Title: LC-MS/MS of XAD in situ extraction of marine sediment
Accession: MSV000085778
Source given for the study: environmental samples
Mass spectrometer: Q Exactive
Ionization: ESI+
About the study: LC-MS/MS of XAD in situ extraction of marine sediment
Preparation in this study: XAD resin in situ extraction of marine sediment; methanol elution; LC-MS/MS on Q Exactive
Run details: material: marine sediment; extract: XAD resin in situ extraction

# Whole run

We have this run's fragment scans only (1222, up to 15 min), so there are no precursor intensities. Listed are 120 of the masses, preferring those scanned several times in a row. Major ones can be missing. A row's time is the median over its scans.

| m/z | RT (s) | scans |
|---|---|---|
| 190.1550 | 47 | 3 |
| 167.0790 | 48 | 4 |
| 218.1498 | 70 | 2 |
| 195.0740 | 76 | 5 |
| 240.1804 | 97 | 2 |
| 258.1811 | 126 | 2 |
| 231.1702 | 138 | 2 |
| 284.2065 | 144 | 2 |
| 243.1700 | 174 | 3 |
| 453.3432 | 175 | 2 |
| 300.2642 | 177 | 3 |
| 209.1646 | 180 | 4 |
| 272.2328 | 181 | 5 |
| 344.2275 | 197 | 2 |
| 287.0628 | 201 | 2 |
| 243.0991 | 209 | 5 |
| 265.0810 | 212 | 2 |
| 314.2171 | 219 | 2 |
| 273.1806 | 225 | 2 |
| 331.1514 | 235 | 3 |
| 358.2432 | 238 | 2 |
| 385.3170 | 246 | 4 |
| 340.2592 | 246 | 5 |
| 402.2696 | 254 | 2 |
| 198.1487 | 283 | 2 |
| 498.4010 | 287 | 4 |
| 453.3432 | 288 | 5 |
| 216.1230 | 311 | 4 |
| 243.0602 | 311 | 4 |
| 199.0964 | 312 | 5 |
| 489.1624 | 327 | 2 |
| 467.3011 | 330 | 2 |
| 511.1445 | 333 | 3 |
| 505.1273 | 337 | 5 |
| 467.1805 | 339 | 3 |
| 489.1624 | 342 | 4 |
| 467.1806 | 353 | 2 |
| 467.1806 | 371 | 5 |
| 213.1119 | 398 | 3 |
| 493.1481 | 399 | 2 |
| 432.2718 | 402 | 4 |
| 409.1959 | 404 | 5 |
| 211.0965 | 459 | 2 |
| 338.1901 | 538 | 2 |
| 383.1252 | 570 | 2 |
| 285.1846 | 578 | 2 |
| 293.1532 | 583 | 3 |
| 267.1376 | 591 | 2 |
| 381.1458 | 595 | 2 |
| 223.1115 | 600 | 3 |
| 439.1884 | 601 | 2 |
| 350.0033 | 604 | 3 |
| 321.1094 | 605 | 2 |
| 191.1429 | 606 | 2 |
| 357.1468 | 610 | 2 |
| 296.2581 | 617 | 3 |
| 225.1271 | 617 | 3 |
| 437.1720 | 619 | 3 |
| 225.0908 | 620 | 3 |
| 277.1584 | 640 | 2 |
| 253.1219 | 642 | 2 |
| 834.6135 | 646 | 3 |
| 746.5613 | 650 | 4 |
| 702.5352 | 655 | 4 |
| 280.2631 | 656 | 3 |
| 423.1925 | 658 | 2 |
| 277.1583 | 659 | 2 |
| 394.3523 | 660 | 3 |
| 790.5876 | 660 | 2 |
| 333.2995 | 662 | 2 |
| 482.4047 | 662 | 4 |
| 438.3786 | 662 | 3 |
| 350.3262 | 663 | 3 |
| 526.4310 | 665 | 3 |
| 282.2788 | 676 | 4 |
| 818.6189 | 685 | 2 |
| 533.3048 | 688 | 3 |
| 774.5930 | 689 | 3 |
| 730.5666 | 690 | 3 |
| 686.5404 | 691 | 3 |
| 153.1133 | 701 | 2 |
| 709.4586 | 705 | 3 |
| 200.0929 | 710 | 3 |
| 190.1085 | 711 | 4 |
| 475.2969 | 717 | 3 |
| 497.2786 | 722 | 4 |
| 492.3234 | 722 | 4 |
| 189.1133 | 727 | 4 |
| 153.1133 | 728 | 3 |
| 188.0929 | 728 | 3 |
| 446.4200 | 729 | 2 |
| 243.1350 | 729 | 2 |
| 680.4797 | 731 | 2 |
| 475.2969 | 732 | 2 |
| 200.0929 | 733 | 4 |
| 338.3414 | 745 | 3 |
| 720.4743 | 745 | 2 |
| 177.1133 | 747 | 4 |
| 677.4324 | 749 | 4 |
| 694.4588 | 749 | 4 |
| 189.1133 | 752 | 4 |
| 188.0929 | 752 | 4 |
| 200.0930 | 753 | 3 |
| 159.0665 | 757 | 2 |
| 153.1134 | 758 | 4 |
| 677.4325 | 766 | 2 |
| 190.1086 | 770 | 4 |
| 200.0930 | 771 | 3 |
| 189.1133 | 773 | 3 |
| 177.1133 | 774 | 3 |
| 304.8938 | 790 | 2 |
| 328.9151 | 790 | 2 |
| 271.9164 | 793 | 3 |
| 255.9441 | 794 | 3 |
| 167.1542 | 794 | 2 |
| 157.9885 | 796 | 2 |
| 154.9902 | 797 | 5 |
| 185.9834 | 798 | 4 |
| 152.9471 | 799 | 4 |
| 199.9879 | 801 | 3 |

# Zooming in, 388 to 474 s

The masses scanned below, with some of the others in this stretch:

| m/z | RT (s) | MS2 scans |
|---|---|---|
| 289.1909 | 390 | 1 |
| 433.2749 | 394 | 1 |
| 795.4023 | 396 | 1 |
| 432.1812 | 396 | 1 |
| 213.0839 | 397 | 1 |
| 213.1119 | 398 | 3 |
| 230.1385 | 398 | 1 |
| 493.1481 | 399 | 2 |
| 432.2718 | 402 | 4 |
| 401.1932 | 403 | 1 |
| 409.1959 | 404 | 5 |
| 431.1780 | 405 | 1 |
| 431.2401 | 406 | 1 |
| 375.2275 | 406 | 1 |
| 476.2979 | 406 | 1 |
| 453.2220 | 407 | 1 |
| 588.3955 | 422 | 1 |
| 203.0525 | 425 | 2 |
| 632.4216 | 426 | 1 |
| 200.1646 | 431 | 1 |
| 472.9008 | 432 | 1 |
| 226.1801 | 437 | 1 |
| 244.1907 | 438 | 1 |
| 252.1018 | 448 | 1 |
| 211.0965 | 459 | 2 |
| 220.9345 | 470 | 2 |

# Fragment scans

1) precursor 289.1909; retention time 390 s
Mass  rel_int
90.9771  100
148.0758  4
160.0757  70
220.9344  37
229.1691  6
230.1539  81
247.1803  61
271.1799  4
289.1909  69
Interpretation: Ion formula probably C17H25N2O2+. Estimated probability 0.64.
Peak formulas, by exact mass:
289.1909 C17H25N2O2+ precursor
247.1803 C15H23N2O+
230.1539 C15H20NO+
160.0757 C10H10NO+
148.0758 C9H10NO+

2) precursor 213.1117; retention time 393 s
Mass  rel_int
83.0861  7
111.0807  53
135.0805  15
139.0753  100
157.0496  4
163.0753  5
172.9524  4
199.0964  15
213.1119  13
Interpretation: Composition C11H17O4+; not identified further. Estimated probability 0.99.
Peak formulas, by exact mass:
213.1119 C11H17O4+ precursor
199.0964 C10H15O4+
163.0753 C10H11O2+
157.0496 C7H9O4+
139.0753 C8H11O2+
135.0805 C9H11O+
111.0807 C7H11O+
83.0861 C6H11+

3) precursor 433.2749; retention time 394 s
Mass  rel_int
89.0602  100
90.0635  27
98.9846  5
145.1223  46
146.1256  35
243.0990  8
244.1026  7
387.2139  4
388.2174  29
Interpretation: Likely formula C18H39O8P ([M+NH4]+, ion C18H43NO8P+). What was isolated is the M+1 isotope of that ion. Estimated probability 0.74.

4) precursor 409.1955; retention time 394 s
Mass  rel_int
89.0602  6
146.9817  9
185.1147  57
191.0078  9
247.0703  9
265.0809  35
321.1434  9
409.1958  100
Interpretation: Tentatively bis[2-(2-butoxyethoxy)ethyl] hydrogen phosphate, CCCCOCCOCCOP(=O)(O)OCCOCCOCCCC (C16H35O8P, [M+Na]+). Estimated probability 0.69. Likely class: Organic phosphoric acids and derivatives.
Peak formulas, by exact mass:
409.1958 C16H35NaO8P+ precursor
247.0703 C8H17NaO5P+
191.0078 C4H9NaO5P+
185.1147 C8H18NaO3+
146.9817 C2H5NaO4P+
89.0602 C4H9O2+
Structure candidates for C16H35O8P [M+Na]+, most likely first:
bis[2-(2-butoxyethoxy)ethyl] hydrogen phosphate, CCCCOCCOCCOP(=O)(O)OCCOCCOCCCC: 0.69
none of these: 0.31

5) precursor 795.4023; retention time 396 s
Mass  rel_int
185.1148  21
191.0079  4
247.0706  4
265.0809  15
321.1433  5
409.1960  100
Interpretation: Ion formula probably C32H70NaO16P2+.

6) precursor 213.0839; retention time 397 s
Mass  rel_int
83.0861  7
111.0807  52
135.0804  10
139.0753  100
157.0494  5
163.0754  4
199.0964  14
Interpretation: No formula scored well. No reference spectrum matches.

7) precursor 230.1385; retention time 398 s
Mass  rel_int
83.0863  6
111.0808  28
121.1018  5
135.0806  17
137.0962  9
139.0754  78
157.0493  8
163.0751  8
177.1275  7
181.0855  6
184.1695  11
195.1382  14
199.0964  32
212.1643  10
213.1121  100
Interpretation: Likely formula C11H16O4 ([M+NH4]+, ion C11H20NO4+). Estimated probability 0.98.
Peak formulas, by exact mass:
213.1121 C11H17O4+
199.0964 C10H15O4+
181.0855 C10H13O3+
163.0751 C10H11O2+
157.0493 C7H9O4+
139.0754 C8H11O2+
137.0962 C9H13O+
135.0806 C9H11O+
121.1018 C9H13+
111.0808 C7H11O+
83.0863 C6H11+

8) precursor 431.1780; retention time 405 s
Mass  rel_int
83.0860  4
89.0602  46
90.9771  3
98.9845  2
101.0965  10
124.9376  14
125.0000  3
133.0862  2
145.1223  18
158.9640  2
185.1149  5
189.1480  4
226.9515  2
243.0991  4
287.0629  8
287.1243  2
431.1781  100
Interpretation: Elutes with scan 4, and the two masses fit one molecule, C16H35O8P, as [M+Na]+ there and [M+2Na-H]+ here. Going by this scan only: Small ions: 145.1223 C8H17O2+, 101.0965 C6H13O+, 89.0602 C4H9O2+, 83.0860 C6H11+. No formula scored well. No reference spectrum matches.

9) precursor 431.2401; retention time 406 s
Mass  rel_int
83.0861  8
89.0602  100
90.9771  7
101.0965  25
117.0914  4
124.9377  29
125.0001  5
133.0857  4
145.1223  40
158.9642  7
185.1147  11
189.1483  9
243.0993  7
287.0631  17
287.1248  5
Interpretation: Small ions: 145.1223 C8H17O2+, 101.0965 C6H13O+, 89.0602 C4H9O2+, 83.0861 C6H11+. Formula candidates: C18H40O9P+, score 0.34. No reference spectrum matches.

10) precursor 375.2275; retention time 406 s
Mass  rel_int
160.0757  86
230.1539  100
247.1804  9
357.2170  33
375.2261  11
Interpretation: Likely formula C21H30N2O4 ([M+H]+, ion C21H31N2O4+). Estimated probability 0.91.
Peak formulas, by exact mass:
375.2261 C21H31N2O4+ precursor
247.1804 C15H23N2O+
230.1539 C15H20NO+
160.0757 C10H10NO+
Structure candidates for C21H30N2O4 [M+H]+, most likely first:
Luvesilocin, CC(C)N(CCc1c[nH]c2cccc(OC(=O)CCCC(=O)O)c12)C(C)C: 0.46
O=C(O)CCCCCCCCCC(=O)NCCc1c[nH]c2ccc(O)cc12 (in silico): 0.04
none of these: 0.50

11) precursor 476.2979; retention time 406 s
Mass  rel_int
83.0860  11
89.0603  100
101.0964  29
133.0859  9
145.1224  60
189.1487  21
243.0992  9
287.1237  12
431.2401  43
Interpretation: Small ions: 145.1224 C8H17O2+, 133.0859 C6H13O3+, 101.0964 C6H13O+, 89.0603 C4H9O2+, 83.0860 C6H11+. No formula scored well. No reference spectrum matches.

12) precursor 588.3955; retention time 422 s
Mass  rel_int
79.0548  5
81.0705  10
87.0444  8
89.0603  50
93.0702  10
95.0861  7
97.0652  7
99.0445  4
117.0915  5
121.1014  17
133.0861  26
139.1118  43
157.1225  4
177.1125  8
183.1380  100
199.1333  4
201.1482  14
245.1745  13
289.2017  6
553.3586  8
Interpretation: Likely formula C27H54O12 ([M+NH4]+, ion C27H58NO12+). Estimated probability 0.99.
Peak formulas, by exact mass:
553.3586 C27H53O11+
289.2017 C15H29O5+
245.1745 C13H25O4+
201.1482 C11H21O3+
199.1333 C11H19O3+
183.1380 C11H19O2+
177.1125 C8H17O4+
157.1225 C9H17O2+
139.1118 C9H15O+
133.0861 C6H13O3+
121.1014 C9H13+
117.0915 C6H13O2+
99.0445 C5H7O2+
97.0652 C6H9O+
95.0861 C7H11+
93.0702 C7H9+
89.0603 C4H9O2+
87.0444 C4H7O2+
81.0705 C6H9+
79.0548 C6H7+

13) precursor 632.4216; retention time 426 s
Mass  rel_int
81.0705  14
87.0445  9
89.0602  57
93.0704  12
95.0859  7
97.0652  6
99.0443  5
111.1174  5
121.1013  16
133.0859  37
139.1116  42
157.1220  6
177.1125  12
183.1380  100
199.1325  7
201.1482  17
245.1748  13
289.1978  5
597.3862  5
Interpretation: Likely formula C29H58O13 ([M+NH4]+, ion C29H62NO13+). Estimated probability 0.98.
Peak formulas, by exact mass:
597.3862 C29H57O12+
245.1748 C13H25O4+
201.1482 C11H21O3+
199.1325 C11H19O3+
183.1380 C11H19O2+
177.1125 C8H17O4+
157.1220 C9H17O2+
139.1116 C9H15O+
133.0859 C6H13O3+
121.1013 C9H13+
111.1174 C8H15+
99.0443 C5H7O2+
97.0652 C6H9O+
95.0859 C7H11+
93.0704 C7H9+
89.0602 C4H9O2+
87.0445 C4H7O2+
81.0705 C6H9+

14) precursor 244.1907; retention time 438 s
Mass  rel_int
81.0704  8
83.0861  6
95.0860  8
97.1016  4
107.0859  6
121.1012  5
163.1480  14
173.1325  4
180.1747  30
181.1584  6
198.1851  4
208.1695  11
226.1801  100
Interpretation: Likely formula C13H25NO3 ([M+H]+, ion C13H26NO3+). Estimated probability 0.99. Likely class: Fatty Acyls.
Peak formulas, by exact mass:
226.1801 C13H24NO2+
208.1695 C13H22NO+
198.1851 C12H24NO+
181.1584 C12H21O+
180.1747 C12H22N+
173.1325 C13H17+
163.1480 C12H19+
121.1012 C9H13+
107.0859 C8H11+
97.1016 C7H13+
95.0860 C7H11+
83.0861 C6H11+
81.0704 C6H9+
Structure candidates for C13H25NO3 [M+H]+, most likely first:
13-amino-13-oxotridecanoic acid, NC(=O)CCCCCCCCCCCC(=O)O (in silico): 0.21
none of these: 0.79

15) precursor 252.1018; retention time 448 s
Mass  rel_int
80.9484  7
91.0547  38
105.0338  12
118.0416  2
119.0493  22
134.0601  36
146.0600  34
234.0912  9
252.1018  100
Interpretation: Likely 2-phenacyl-3H-isoindol-1-one, O=C(CN1Cc2ccccc2C1=O)c1ccccc1 (C16H13NO2, [M+H]+). Estimated probability 0.76. Likely class: Organooxygen compounds.
Peak formulas, by exact mass:
252.1018 C16H14NO2+ precursor
234.0912 C16H12NO+
146.0600 C9H8NO+ (*CN1Cc2ccccc2C1=O)
134.0601 C8H8NO+ (*N1Cc2ccccc2C1=O)
119.0493 C8H7O+ (*CC(=O)c1ccccc1)
105.0338 C7H5O+ benzoyl
91.0547 C7H7+ benzyl/tropylium
Structure candidates for C16H13NO2 [M+H]+, most likely first:
2-phenacyl-3H-isoindol-1-one, O=C(CN1Cc2ccccc2C1=O)c1ccccc1: 0.76
none of these: 0.24

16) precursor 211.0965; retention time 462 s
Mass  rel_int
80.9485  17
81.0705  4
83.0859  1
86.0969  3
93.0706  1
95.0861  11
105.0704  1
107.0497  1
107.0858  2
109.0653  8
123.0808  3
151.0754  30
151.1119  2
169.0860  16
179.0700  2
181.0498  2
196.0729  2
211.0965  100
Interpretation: Precursor loses C2H2O to 169.0860, C2H4O2 to 151.0754. Small ions: 151.1119 C10H15O+, 123.0808 C8H11O+, 109.0653 C7H9O+, 107.0858 C8H11+, 95.0861 C7H11+, 81.0705 C6H9+. No formula scored well. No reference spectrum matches.

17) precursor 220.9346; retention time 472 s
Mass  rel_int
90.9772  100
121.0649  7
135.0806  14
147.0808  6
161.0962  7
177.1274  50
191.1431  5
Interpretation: No formula scored well. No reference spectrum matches.

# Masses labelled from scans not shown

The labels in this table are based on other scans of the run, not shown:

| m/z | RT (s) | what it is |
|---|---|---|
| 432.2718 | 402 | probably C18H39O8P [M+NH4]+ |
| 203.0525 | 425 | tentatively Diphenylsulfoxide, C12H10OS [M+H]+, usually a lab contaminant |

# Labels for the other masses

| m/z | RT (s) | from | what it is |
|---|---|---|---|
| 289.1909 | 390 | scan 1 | tentatively C17H25N2O2+ |
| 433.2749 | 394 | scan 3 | perhaps an isotope peak of C18H43NO8P+ |
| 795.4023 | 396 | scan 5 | tentatively C32H70NaO16P2+ |
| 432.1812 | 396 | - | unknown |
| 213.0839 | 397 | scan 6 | unknown |
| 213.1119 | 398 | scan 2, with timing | probably [M+H]+ of the molecule that gives 230.1385 (C11H16O4) |
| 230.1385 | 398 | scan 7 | probably C11H16O4 [M+NH4]+ |
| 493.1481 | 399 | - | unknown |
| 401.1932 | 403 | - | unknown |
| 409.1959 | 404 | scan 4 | tentatively bis[2-(2-butoxyethoxy)ethyl] hydrogen phosphate, C16H35O8P [M+Na]+, usually a lab contaminant |
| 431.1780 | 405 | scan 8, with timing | probably [M+2Na-H]+ of the molecule that gives 409.1959 (C16H35O8P), usually a lab contaminant |
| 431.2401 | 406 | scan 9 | unknown |
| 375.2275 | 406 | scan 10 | probably C21H30N2O4 [M+H]+ |
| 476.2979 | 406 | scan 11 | unknown |
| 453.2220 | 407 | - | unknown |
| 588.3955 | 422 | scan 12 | probably C27H54O12 [M+NH4]+ |
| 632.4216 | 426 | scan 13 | probably C29H58O13 [M+NH4]+ |
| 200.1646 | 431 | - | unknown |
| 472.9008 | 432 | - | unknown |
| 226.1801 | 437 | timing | probably [M+H-H2O]+ of the molecule that gives 244.1907 (C13H25NO3) |
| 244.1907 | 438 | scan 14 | probably C13H25NO3 [M+H]+ |
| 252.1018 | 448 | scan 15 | likely 2-phenacyl-3H-isoindol-1-one, C16H13NO2 [M+H]+ |
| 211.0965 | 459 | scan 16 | unknown |
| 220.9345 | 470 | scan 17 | unknown |

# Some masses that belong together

- At 398 s, 2 masses probably come from one molecule, C11H16O4: 230.1385 [M+NH4]+ and 213.1119 [M+H]+.
- At 404 s, 2 masses probably come from one molecule, tentatively bis[2-(2-butoxyethoxy)ethyl] hydrogen phosphate (C16H35O8P), usually a lab contaminant: 409.1959 [M+Na]+ and 431.1780 [M+2Na-H]+.
- At 438 s, 2 masses probably come from one molecule, C13H25NO3: 244.1907 [M+H]+ and 226.1801 [M+H-H2O]+.